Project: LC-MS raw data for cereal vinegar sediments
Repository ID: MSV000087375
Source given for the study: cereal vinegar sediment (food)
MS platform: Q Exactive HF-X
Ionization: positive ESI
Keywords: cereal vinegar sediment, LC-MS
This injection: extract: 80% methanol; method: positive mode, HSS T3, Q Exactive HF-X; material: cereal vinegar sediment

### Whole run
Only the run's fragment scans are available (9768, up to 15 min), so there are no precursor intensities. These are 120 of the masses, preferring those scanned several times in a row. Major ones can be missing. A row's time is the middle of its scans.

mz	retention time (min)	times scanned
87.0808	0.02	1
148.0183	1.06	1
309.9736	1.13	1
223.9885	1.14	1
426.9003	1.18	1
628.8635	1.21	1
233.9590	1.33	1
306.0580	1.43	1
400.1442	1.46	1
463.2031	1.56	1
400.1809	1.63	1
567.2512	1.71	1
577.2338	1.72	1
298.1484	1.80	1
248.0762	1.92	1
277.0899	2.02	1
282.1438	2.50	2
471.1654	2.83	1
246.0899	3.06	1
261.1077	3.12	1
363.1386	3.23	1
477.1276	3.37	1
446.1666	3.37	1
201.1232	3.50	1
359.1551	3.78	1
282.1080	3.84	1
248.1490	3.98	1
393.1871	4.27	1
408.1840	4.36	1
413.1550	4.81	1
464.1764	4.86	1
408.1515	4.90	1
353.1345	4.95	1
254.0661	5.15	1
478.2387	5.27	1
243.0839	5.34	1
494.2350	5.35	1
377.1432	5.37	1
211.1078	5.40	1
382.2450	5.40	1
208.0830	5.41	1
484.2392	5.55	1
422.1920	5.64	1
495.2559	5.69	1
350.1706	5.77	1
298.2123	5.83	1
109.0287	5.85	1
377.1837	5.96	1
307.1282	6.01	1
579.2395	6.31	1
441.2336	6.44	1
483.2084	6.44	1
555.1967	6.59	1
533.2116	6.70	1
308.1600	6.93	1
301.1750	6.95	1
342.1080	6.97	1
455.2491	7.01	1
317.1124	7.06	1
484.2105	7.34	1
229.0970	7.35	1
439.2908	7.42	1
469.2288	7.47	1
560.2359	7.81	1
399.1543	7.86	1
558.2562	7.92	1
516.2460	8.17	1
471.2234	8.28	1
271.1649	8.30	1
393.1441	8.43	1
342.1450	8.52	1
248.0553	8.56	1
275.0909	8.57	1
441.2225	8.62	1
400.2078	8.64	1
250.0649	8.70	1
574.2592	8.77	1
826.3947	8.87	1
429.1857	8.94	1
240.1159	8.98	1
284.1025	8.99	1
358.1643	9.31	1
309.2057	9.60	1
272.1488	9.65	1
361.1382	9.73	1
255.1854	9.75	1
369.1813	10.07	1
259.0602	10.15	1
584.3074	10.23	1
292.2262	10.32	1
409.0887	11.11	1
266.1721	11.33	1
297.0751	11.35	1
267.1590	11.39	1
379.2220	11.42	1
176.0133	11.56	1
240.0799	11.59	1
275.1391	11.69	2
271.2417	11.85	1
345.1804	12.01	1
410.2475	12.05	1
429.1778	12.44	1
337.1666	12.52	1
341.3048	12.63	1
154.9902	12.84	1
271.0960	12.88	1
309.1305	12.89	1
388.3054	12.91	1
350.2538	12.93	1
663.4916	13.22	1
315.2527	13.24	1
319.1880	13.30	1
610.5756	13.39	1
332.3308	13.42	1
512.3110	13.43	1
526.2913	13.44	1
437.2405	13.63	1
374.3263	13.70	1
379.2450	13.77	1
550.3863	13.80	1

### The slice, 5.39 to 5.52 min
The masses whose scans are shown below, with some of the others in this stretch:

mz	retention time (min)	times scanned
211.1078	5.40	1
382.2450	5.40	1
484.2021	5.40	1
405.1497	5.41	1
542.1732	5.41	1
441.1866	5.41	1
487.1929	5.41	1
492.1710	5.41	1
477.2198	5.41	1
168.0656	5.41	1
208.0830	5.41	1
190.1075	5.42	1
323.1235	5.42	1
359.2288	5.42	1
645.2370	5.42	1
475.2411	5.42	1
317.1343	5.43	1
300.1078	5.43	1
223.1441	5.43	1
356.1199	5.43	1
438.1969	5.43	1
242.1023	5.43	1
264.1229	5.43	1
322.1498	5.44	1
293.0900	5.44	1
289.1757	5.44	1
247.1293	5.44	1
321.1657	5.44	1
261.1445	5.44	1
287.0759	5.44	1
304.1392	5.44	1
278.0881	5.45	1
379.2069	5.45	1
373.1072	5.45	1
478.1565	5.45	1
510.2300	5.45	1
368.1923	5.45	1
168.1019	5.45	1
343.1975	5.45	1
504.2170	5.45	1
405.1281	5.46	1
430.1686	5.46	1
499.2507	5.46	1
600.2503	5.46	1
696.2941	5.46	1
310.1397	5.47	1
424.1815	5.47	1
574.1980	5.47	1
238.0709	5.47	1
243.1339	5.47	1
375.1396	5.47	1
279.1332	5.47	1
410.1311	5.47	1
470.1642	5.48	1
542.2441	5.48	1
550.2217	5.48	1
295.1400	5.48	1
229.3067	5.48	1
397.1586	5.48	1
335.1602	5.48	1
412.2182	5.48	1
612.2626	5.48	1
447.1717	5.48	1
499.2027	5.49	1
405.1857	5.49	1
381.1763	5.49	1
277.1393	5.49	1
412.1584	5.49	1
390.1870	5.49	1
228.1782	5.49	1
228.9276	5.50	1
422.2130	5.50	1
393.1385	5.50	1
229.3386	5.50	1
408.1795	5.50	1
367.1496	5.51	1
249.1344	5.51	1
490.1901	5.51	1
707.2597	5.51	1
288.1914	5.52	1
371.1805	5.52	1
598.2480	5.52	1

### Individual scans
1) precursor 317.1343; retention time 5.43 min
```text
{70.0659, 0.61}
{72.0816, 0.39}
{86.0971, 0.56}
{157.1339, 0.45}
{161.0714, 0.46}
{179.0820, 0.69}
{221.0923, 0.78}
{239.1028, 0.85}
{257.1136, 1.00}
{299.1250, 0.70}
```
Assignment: Mass differences fit H2O to 299.1250, C2H4O2 to 257.1136. Small ions: 157.1339 C8H17N2O+, 86.0971 C5H12N+, 72.0816 C4H10N+, 70.0659 C4H8N+. Often a marker: 86.0971 (leucine or isoleucine immonium), 70.0659 (proline immonium); isomers are possible. Formula: undetermined. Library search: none.

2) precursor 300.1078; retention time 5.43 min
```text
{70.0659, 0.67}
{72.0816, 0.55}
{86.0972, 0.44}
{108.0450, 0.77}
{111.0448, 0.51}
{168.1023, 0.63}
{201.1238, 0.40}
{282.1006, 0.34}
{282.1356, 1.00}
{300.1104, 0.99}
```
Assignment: Ion C13H18NO7+, likely [M+H]+ of C13H17NO7; structure open. Confidence 0.82.
Fragment ions: 70.0659 C4H8N+; 72.0816 C4H10N+; 86.0972 C5H12N+; 108.0450 C6H6NO+; 111.0448 C6H7O2+; 168.1023 C9H14NO2+; 300.1104 C13H18NO7+ (precursor)

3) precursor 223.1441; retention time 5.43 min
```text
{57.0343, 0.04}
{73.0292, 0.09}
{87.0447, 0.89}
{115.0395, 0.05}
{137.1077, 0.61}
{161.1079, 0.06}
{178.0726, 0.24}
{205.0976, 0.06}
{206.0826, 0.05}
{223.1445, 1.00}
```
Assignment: Ion formula C12H19N2O2+; adduct and structure open. Confidence 0.97.
Fragment ions: 57.0343 C3H5O+; 73.0292 C3H5O2+; 87.0447 C4H7O2+; 137.1077 C8H13N2+ (loss of C4H6O2); 161.1079 C10H13N2+ (loss of C2H6O2); 223.1445 C12H19N2O2+ (precursor)

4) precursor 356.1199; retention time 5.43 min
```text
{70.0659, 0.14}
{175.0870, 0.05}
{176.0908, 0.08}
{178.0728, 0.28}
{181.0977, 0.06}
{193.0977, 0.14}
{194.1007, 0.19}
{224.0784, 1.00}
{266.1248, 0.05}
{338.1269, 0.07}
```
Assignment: Ion C13H18N5O7+, likely [M+H]+ of C13H17N5O7; structure open. Confidence 0.94.
Fragment ions: 70.0659 C4H8N+; 175.0870 C10H11N2O+; 178.0728 C7H8N5O+; 181.0977 C9H13N2O2+; 193.0977 C10H13N2O2+; 224.0784 C8H10N5O3+

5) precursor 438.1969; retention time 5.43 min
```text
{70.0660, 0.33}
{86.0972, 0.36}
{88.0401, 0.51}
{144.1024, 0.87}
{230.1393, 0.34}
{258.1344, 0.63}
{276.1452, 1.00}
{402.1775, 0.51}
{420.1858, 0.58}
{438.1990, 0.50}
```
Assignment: Tentative composition C18H32NO11+. Confidence 0.88.
Fragment ions: 70.0660 C4H8N+; 86.0972 C5H12N+; 88.0401 C3H6NO2+; 144.1024 C7H14NO2+; 230.1393 C11H20NO4+; 258.1344 C12H20NO5+; 276.1452 C12H22NO6+; 402.1775 C18H28NO9+ (loss of 2 H2O); 438.1990 C18H32NO11+ (precursor)

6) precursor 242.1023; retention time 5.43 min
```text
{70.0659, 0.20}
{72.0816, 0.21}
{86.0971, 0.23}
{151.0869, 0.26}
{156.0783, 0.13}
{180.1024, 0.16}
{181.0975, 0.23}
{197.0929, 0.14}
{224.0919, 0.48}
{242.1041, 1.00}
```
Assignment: Ion formula C11H16NO5+; adduct and structure open. Confidence 0.95.
Fragment ions: 70.0659 C4H8N+; 72.0816 C4H10N+; 86.0971 C5H12N+; 180.1024 C10H14NO2+ (loss of CH2O3); 224.0919 C11H14NO4+ (loss of H2O); 242.1041 C11H16NO5+ (precursor)

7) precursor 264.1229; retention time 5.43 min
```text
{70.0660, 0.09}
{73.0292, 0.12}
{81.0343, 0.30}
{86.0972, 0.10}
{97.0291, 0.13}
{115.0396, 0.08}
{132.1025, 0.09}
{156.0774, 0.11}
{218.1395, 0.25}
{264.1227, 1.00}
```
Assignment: Ion C14H18NO4+, likely [M+H]+ of C14H17NO4; structure open. Confidence 0.83.
Fragment ions: 70.0660 C4H8N+; 73.0292 C3H5O2+; 81.0343 C5H5O+; 86.0972 C5H12N+; 97.0291 C5H5O2+; 115.0396 C5H7O3+; 132.1025 C6H14NO2+; 264.1227 C14H18NO4+ (precursor)

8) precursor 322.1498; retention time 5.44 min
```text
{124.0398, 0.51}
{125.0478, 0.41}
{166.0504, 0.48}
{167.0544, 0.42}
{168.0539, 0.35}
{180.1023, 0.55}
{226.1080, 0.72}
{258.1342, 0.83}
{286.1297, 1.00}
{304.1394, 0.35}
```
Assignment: Ion C13H24NO8+, likely [M+H]+ of C13H23NO8; structure open. Confidence 0.98.
Fragment ions: 124.0398 C6H6NO2+; 125.0478 C6H7NO2+•; 166.0504 C8H8NO3+; 180.1023 C10H14NO2+; 226.1080 C11H16NO4+; 258.1342 C12H20NO5+ (loss of CH2O2 + H2O); 286.1297 C13H20NO6+ (loss of 2 H2O); 304.1394 C13H22NO7+ (loss of H2O)

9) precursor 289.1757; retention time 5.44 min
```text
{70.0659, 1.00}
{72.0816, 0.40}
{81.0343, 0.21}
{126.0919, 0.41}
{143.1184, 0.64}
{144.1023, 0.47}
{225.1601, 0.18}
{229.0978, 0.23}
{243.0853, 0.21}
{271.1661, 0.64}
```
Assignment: Ion C13H25N2O5+, likely [M+H]+ of C13H24N2O5; structure open. Confidence 0.79.
Fragment ions: 70.0659 C4H8N+; 72.0816 C4H10N+; 81.0343 C5H5O+; 126.0919 C7H12NO+; 143.1184 C7H15N2O+; 144.1023 C7H14NO2+; 225.1601 C12H21N2O2+ (loss of CH2O2 + H2O); 271.1661 C13H23N2O4+ (loss of H2O)

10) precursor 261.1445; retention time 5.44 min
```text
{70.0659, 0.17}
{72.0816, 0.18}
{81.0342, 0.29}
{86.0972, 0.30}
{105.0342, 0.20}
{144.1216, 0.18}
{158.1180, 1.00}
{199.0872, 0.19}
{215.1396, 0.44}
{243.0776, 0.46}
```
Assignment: Ion C11H21N2O5+, likely [M+H]+ of C11H20N2O5; structure open. Confidence 0.94. Likely class: Carboxylic acids and derivatives.
Fragment ions: 70.0659 C4H8N+; 72.0816 C4H10N+; 81.0342 C5H5O+; 86.0972 C5H12N+; 105.0342 C7H5O+; 158.1180 C8H16NO2+; 215.1396 C10H19N2O3+ (loss of CH2O2)

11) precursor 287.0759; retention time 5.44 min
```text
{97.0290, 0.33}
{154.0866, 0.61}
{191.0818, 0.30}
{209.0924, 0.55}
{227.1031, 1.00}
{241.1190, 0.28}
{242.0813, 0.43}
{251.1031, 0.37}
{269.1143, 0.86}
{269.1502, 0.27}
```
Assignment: Small ions: 97.0290 C5H5O2+. Formula: undetermined. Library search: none.

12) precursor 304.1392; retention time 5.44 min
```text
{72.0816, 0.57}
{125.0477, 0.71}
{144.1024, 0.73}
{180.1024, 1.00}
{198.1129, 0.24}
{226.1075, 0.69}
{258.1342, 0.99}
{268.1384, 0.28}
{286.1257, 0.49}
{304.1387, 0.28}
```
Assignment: Elutes with scan 8, and together they fit one molecule, C13H23NO8, as [M+H]+ there and [M+H-H2O]+ here. So this ion is probably C13H22NO7+.
Fragment ions: 72.0816 C4H10N+; 125.0477 C6H7NO2+•; 144.1024 C7H14NO2+; 180.1024 C10H14NO2+; 198.1129 C10H16NO3+; 226.1075 C11H16NO4+ (loss of C2H6O3); 258.1342 C12H20NO5+ (loss of CH2O2); 304.1387 C13H22NO7+ (precursor)

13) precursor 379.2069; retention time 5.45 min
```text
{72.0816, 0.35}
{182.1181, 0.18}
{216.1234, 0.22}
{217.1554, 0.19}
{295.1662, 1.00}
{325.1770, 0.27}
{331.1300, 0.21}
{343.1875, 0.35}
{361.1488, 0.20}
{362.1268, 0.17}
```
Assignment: Ion C16H31N2O8+, likely [M+H]+ of C16H30N2O8; structure open. Confidence 0.90.
Fragment ions: 72.0816 C4H10N+; 182.1181 C10H16NO2+; 216.1234 C10H18NO4+; 217.1554 C10H21N2O3+; 295.1662 C15H23N2O4+; 325.1770 C16H25N2O5+ (loss of 3 H2O); 343.1875 C16H27N2O6+ (loss of 2 H2O)

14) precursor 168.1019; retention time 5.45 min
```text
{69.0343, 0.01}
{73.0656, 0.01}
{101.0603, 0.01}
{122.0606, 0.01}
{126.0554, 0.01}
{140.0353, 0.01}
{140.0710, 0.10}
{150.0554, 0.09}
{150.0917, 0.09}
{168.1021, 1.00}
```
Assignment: Ion formula C9H14NO2+; adduct and structure open. Confidence 0.97.
Fragment ions: 69.0343 C4H5O+ (loss of C5H9NO); 73.0656 C4H9O+ (loss of C5H5NO); 101.0603 C5H9O2+ (loss of C4H5N); 122.0606 C7H8NO+ (loss of C2H6O); 126.0554 C6H8NO2+ (loss of C3H6); 140.0710 C7H10NO2+ (loss of C2H4); 150.0917 C9H12NO+ (loss of H2O); 168.1021 C9H14NO2+ (precursor)
Ranked candidates for C9H13NO2 [M+H]+: 0.24 4-(3-hydroxypropylamino)phenol, OCCCNc1ccc(O)cc1; 0.13 pyrithyldione, CCC1(CC)C(=O)C=CN=C1O; 0.63 something else

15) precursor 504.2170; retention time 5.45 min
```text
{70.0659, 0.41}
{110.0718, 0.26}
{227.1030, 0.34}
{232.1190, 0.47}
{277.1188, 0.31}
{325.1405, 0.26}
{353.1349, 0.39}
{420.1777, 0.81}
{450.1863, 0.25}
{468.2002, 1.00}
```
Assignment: Small ions: 110.0718 C5H8N3+, 70.0659 C4H8N+. Often a marker: 110.0718 (histidine immonium), 70.0659 (proline immonium); isomers are possible. Formula: undetermined. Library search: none.

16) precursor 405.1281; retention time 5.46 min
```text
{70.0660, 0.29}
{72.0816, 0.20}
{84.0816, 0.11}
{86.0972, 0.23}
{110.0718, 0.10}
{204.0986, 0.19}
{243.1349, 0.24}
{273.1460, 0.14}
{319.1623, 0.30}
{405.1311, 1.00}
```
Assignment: Small ions: 110.0718 C5H8N3+, 86.0972 C5H12N+, 84.0816 C5H10N+, 72.0816 C4H10N+, 70.0660 C4H8N+. Often a marker: 110.0718 (histidine immonium), 86.0972 (leucine or isoleucine immonium), 84.0816 (lysine or pipecolate immonium); isomers are possible. Formula: undetermined. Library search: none.

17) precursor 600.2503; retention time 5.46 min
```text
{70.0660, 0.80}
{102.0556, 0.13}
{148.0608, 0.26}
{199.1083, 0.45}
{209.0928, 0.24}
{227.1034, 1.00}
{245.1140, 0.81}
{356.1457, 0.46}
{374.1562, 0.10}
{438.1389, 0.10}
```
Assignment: Ion C25H38N5O12+, likely [M+H]+ of C25H37N5O12; structure open. Confidence 0.99.
Fragment ions: 70.0660 C4H8N+; 102.0556 C4H8NO2+; 148.0608 C5H10NO4+; 199.1083 C9H15N2O3+; 209.0928 C10H13N2O3+; 227.1034 C10H15N2O4+; 245.1140 C10H17N2O5+; 356.1457 C15H22N3O7+; 374.1562 C15H24N3O8+

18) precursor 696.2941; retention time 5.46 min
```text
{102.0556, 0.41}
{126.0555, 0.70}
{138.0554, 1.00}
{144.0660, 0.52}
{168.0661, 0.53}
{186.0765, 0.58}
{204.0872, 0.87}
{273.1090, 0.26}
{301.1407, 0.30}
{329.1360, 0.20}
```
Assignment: Ion formula C27H46N5O16+; adduct and structure open. Confidence 1.00. Likely class: Saccharolipids.
Fragment ions: 102.0556 C4H8NO2+; 126.0555 C6H8NO2+; 138.0554 C7H8NO2+; 144.0660 C6H10NO3+; 168.0661 C8H10NO3+; 186.0765 C8H12NO4+; 204.0872 C8H14NO5+; 273.1090 C11H17N2O6+; 301.1407 C13H21N2O6+; 329.1360 C14H21N2O7+

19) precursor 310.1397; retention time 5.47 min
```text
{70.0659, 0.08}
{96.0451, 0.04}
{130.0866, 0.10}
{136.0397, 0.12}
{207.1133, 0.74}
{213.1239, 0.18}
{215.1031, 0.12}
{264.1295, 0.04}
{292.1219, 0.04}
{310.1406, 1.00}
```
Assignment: Ion formula C14H20N3O5+; adduct and structure open. Confidence 0.94.
Fragment ions: 70.0659 C4H8N+; 96.0451 C5H6NO+; 130.0866 C6H12NO2+; 136.0397 C7H6NO2+; 207.1133 C11H15N2O2+; 213.1239 C10H17N2O3+ (loss of C4H3NO2); 215.1031 C9H15N2O4+ (loss of C5H5NO); 310.1406 C14H20N3O5+ (precursor)

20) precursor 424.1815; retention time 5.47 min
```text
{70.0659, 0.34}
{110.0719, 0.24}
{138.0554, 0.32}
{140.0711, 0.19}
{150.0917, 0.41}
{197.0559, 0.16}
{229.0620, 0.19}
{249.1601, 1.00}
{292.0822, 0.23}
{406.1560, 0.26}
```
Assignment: Small ions: 150.0917 C9H12NO+, 140.0711 C7H10NO2+, 138.0554 C7H8NO2+, 110.0719 C5H8N3+, 70.0659 C4H8N+. Often a marker: 110.0719 (histidine immonium), 70.0659 (proline immonium); isomers are possible. Formula: undetermined. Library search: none.

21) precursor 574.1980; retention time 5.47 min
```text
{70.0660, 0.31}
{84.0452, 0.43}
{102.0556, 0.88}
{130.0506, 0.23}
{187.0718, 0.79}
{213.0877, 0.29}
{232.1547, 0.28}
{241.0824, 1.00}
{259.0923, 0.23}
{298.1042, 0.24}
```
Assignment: Tentative composition C22H32N5O13+. Confidence 0.89.
Fragment ions: 70.0660 C4H8N+; 84.0452 C4H6NO+; 102.0556 C4H8NO2+; 130.0506 C5H8NO3+; 187.0718 C7H11N2O4+; 213.0877 C9H13N2O4+; 232.1547 C11H22NO4+; 241.0824 C10H13N2O5+; 259.0923 C8H13N5O5+•; 298.1042 C12H16N3O6+

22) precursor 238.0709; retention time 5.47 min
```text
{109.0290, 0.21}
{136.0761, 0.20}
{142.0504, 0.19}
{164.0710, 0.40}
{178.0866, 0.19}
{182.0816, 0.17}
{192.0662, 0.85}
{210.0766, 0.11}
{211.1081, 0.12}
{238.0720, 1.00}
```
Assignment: Ion formula C11H12NO5+; adduct and structure open. Confidence 0.99.
Fragment ions: 109.0290 C6H5O2+; 136.0761 C8H10NO+; 142.0504 C6H8NO3+ (loss of C5H4O2); 164.0710 C9H10NO2+ (loss of C2H2O3); 182.0816 C9H12NO3+ (loss of C2O2); 192.0662 C10H10NO3+ (loss of CH2O2); 210.0766 C10H12NO4+ (loss of CO); 238.0720 C11H12NO5+ (precursor)

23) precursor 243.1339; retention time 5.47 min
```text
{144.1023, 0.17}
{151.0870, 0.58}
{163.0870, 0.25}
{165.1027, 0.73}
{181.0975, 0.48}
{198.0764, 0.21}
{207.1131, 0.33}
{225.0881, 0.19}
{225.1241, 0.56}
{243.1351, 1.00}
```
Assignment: Ion formula C11H19N2O4+; adduct and structure open. Confidence 1.00.
Fragment ions: 144.1023 C7H14NO2+ (loss of C4H5NO2); 151.0870 C8H11N2O+ (loss of C3H8O3); 163.0870 C9H11N2O+; 165.1027 C9H13N2O+ (loss of C2H6O3); 181.0975 C9H13N2O2+ (loss of C2H6O2); 198.0764 C9H12NO4+ (loss of C2H7N); 207.1131 C11H15N2O2+ (loss of 2 H2O); 225.1241 C11H17N2O3+ (loss of H2O); 243.1351 C11H19N2O4+ (precursor)

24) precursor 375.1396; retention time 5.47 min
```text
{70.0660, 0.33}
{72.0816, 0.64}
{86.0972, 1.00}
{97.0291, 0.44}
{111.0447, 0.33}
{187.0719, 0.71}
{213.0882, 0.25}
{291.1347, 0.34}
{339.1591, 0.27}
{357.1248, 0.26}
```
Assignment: Tentative composition C15H23N2O9+. Confidence 0.58.
Fragment ions: 70.0660 C4H8N+; 72.0816 C4H10N+; 86.0972 C5H12N+; 97.0291 C5H5O2+; 111.0447 C6H7O2+; 187.0719 C7H11N2O4+; 213.0882 C9H13N2O4+

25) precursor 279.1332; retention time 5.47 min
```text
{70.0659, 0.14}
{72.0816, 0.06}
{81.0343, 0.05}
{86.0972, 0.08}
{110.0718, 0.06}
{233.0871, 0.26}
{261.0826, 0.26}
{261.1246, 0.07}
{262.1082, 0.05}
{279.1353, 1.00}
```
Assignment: Tentative composition C14H19N2O4+. This ion alone may not settle the call. Confidence 0.76.
Fragment ions: 70.0659 C4H8N+; 72.0816 C4H10N+; 81.0343 C5H5O+; 86.0972 C5H12N+; 261.1246 C14H17N2O3+ (loss of H2O); 262.1082 C14H16NO4+ (loss of NH3); 279.1353 C14H19N2O4+ (precursor)

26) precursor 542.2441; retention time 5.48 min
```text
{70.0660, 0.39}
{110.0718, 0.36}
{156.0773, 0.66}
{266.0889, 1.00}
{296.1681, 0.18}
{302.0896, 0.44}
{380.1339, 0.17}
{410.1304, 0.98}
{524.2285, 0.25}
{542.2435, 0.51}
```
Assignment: Small ions: 156.0773 C6H10N3O2+, 110.0718 C5H8N3+, 70.0660 C4H8N+. Often a marker: 110.0718 (histidine immonium), 70.0660 (proline immonium); isomers are possible. Formula: undetermined. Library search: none.

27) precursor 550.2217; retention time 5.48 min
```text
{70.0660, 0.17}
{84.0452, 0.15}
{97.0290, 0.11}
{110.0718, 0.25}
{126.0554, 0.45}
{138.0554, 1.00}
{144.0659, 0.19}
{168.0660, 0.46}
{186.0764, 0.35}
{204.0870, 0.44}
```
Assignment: Ion formula C22H36N3O13+; adduct and structure open. Confidence 1.00. Likely class: Organooxygen compounds.
Fragment ions: 70.0660 C4H8N+; 84.0452 C4H6NO+; 97.0290 C5H5O2+; 110.0718 C5H8N3+; 126.0554 C6H8NO2+; 138.0554 C7H8NO2+; 144.0659 C6H10NO3+; 168.0660 C8H10NO3+; 186.0764 C8H12NO4+; 204.0870 C8H14NO5+

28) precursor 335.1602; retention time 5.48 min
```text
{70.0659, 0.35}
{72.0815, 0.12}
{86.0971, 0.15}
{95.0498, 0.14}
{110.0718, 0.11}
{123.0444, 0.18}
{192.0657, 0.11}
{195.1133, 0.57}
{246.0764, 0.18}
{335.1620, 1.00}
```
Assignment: Small ions: 123.0444 C7H7O2+, 110.0718 C5H8N3+, 95.0498 C6H7O+, 86.0971 C5H12N+, 72.0815 C4H10N+, 70.0659 C4H8N+. Often a marker: 110.0718 (histidine immonium), 86.0971 (leucine or isoleucine immonium), 70.0659 (proline immonium); isomers are possible. Tentative formulas, best first: C17H23N2O5+ 0.44. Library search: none.

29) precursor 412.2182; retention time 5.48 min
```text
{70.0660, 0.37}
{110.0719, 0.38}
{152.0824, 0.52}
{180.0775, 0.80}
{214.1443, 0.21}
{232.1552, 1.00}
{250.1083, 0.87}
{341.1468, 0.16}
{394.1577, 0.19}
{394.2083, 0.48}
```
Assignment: Ion C17H34NO10+, likely [M+H]+ of C17H33NO10; structure open.

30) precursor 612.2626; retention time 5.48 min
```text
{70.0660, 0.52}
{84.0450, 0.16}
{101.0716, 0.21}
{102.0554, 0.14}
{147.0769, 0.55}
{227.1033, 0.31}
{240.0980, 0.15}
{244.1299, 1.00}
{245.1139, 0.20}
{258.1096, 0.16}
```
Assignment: Tentative composition C25H38N7O11+. Confidence 0.53.
Fragment ions: 70.0660 C4H8N+; 84.0450 C4H6NO+; 101.0716 C4H9N2O+; 102.0554 C4H8NO2+; 147.0769 C5H11N2O3+; 227.1033 C10H15N2O4+; 244.1299 C10H18N3O4+; 245.1139 C10H17N2O5+; 258.1096 C10H16N3O5+

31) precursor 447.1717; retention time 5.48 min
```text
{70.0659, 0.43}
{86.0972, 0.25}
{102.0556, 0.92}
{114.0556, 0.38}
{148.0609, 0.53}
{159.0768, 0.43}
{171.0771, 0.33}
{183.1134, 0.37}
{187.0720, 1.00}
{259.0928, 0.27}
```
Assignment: Tentative formulas, best first: C17H27N4O10+ 0.55. Top candidate: [M+H]+ of C17H26N4O10. If C17H27N4O10+: assigned product ions: 259.0928 C10H15N2O6+, 187.0720 C7H11N2O4+, 183.1134 C9H15N2O2+, 171.0771 C7H11N2O3+, 159.0768 C6H11N2O3+, 148.0609 C5H10NO4+, 114.0556 C5H8NO2+, 102.0556 C4H8NO2+, 86.0972 C5H12N+, 70.0659 C4H8N+. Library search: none.

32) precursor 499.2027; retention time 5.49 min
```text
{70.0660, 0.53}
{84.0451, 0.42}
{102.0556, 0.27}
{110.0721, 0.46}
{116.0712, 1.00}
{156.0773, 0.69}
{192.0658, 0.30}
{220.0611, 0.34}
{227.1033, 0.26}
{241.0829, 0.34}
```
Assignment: Small ions: 156.0773 C6H10N3O2+, 116.0712 C5H10NO2+, 110.0721 C5H8N3+, 102.0556 C4H8NO2+, 84.0451 C4H6NO+. Often a marker: 110.0721 (histidine immonium), 84.0451 (glutamate or glutamine fragment); isomers are possible. Formula: undetermined. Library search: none.

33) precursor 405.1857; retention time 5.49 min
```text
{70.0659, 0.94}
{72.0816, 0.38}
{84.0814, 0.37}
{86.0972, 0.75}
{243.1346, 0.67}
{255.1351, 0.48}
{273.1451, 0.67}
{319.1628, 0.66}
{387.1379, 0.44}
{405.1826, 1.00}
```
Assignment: Mass differences fit C5H8O4 to 273.1451, C6H10O5 to 243.1346. Small ions: 86.0972 C5H12N+, 84.0814 C5H10N+, 70.0659 C4H8N+. Often a marker: 86.0972 (leucine or isoleucine immonium), 84.0814 (lysine or pipecolate immonium), 70.0659 (proline immonium); isomers are possible. Formula: undetermined. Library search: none.

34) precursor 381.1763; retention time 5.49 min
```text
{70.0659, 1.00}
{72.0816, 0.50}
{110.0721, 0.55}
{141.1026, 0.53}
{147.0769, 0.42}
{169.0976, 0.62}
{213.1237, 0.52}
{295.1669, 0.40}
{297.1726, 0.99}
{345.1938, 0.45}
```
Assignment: Small ions: 169.0976 C8H13N2O2+, 147.0769 C5H11N2O3+, 141.1026 C7H13N2O+, 110.0721 C5H8N3+, 72.0816 C4H10N+, 70.0659 C4H8N+. Often a marker: 110.0721 (histidine immonium), 70.0659 (proline immonium); isomers are possible. Tentative formulas, best first: C17H25N4O6+ 0.20. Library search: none.

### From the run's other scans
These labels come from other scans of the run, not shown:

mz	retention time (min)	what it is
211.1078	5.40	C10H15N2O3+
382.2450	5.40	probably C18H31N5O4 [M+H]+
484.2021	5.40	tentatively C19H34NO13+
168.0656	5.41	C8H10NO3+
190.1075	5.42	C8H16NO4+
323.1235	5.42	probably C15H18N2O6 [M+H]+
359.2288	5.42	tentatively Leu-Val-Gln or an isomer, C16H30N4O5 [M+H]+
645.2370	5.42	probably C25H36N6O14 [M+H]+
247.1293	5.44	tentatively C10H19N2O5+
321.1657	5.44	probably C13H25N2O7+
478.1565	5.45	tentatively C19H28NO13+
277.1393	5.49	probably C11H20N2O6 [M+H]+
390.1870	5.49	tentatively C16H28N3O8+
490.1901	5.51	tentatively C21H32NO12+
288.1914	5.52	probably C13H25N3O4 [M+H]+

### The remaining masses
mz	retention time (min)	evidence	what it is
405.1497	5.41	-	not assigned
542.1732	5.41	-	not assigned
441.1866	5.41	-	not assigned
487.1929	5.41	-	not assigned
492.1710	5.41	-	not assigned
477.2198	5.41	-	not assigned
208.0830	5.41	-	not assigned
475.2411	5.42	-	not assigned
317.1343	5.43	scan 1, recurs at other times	not assigned (perhaps background, or a peak's tail)
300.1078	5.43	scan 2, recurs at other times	probably C13H17NO7 [M+H]+ (perhaps background, or a peak's tail)
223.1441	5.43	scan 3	C12H19N2O2+
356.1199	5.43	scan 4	probably C13H17N5O7 [M+H]+
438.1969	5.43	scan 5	tentatively C18H32NO11+
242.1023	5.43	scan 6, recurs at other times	C11H16NO5+ (perhaps background, or a peak's tail)
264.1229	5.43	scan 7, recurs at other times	probably C14H17NO4 [M+H]+ (perhaps background, or a peak's tail)
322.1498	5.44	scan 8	probably C13H23NO8 [M+H]+
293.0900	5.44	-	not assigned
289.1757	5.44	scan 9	probably C13H24N2O5 [M+H]+
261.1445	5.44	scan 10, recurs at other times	probably C11H20N2O5 [M+H]+ (perhaps background, or a peak's tail)
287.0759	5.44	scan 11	not assigned
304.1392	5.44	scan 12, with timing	probably [M+H-H2O]+ of the molecule that gives 322.1498 (C13H23NO8)
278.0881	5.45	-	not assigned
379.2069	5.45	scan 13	probably C16H30N2O8 [M+H]+
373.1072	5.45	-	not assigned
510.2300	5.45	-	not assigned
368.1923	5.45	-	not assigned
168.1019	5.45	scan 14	C9H14NO2+
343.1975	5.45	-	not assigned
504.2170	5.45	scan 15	not assigned
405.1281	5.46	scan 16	not assigned
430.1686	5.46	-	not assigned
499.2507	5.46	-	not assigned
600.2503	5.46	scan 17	probably C25H37N5O12 [M+H]+
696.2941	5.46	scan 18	C27H46N5O16+
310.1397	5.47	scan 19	C14H20N3O5+
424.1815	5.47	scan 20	not assigned
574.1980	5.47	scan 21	tentatively C22H32N5O13+
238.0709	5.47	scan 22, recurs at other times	C11H12NO5+ (perhaps background, or a peak's tail)
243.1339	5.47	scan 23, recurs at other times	C11H19N2O4+ (perhaps background, or a peak's tail)
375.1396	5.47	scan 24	tentatively C15H23N2O9+
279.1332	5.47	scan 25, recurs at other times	tentatively C14H19N2O4+ (perhaps background, or a peak's tail)
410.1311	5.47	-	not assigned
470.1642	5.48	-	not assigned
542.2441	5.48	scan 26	not assigned
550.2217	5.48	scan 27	C22H36N3O13+
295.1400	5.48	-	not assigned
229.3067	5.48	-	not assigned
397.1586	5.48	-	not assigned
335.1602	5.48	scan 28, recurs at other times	not assigned (perhaps background, or a peak's tail)
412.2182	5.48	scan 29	probably C17H33NO10 [M+H]+
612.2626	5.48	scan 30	tentatively C25H38N7O11+
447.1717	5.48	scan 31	not assigned
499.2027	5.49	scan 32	not assigned
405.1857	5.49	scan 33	not assigned
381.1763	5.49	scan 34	not assigned
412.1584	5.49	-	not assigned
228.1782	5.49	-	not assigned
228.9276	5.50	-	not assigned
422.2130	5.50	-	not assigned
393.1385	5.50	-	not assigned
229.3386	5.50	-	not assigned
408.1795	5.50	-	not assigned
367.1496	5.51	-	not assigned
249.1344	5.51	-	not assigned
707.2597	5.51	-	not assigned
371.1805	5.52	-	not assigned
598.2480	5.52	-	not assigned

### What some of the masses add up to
- At 5.44 min, 2 masses probably come from one molecule, C13H23NO8: 322.1498 [M+H]+ and 304.1392 [M+H-H2O]+.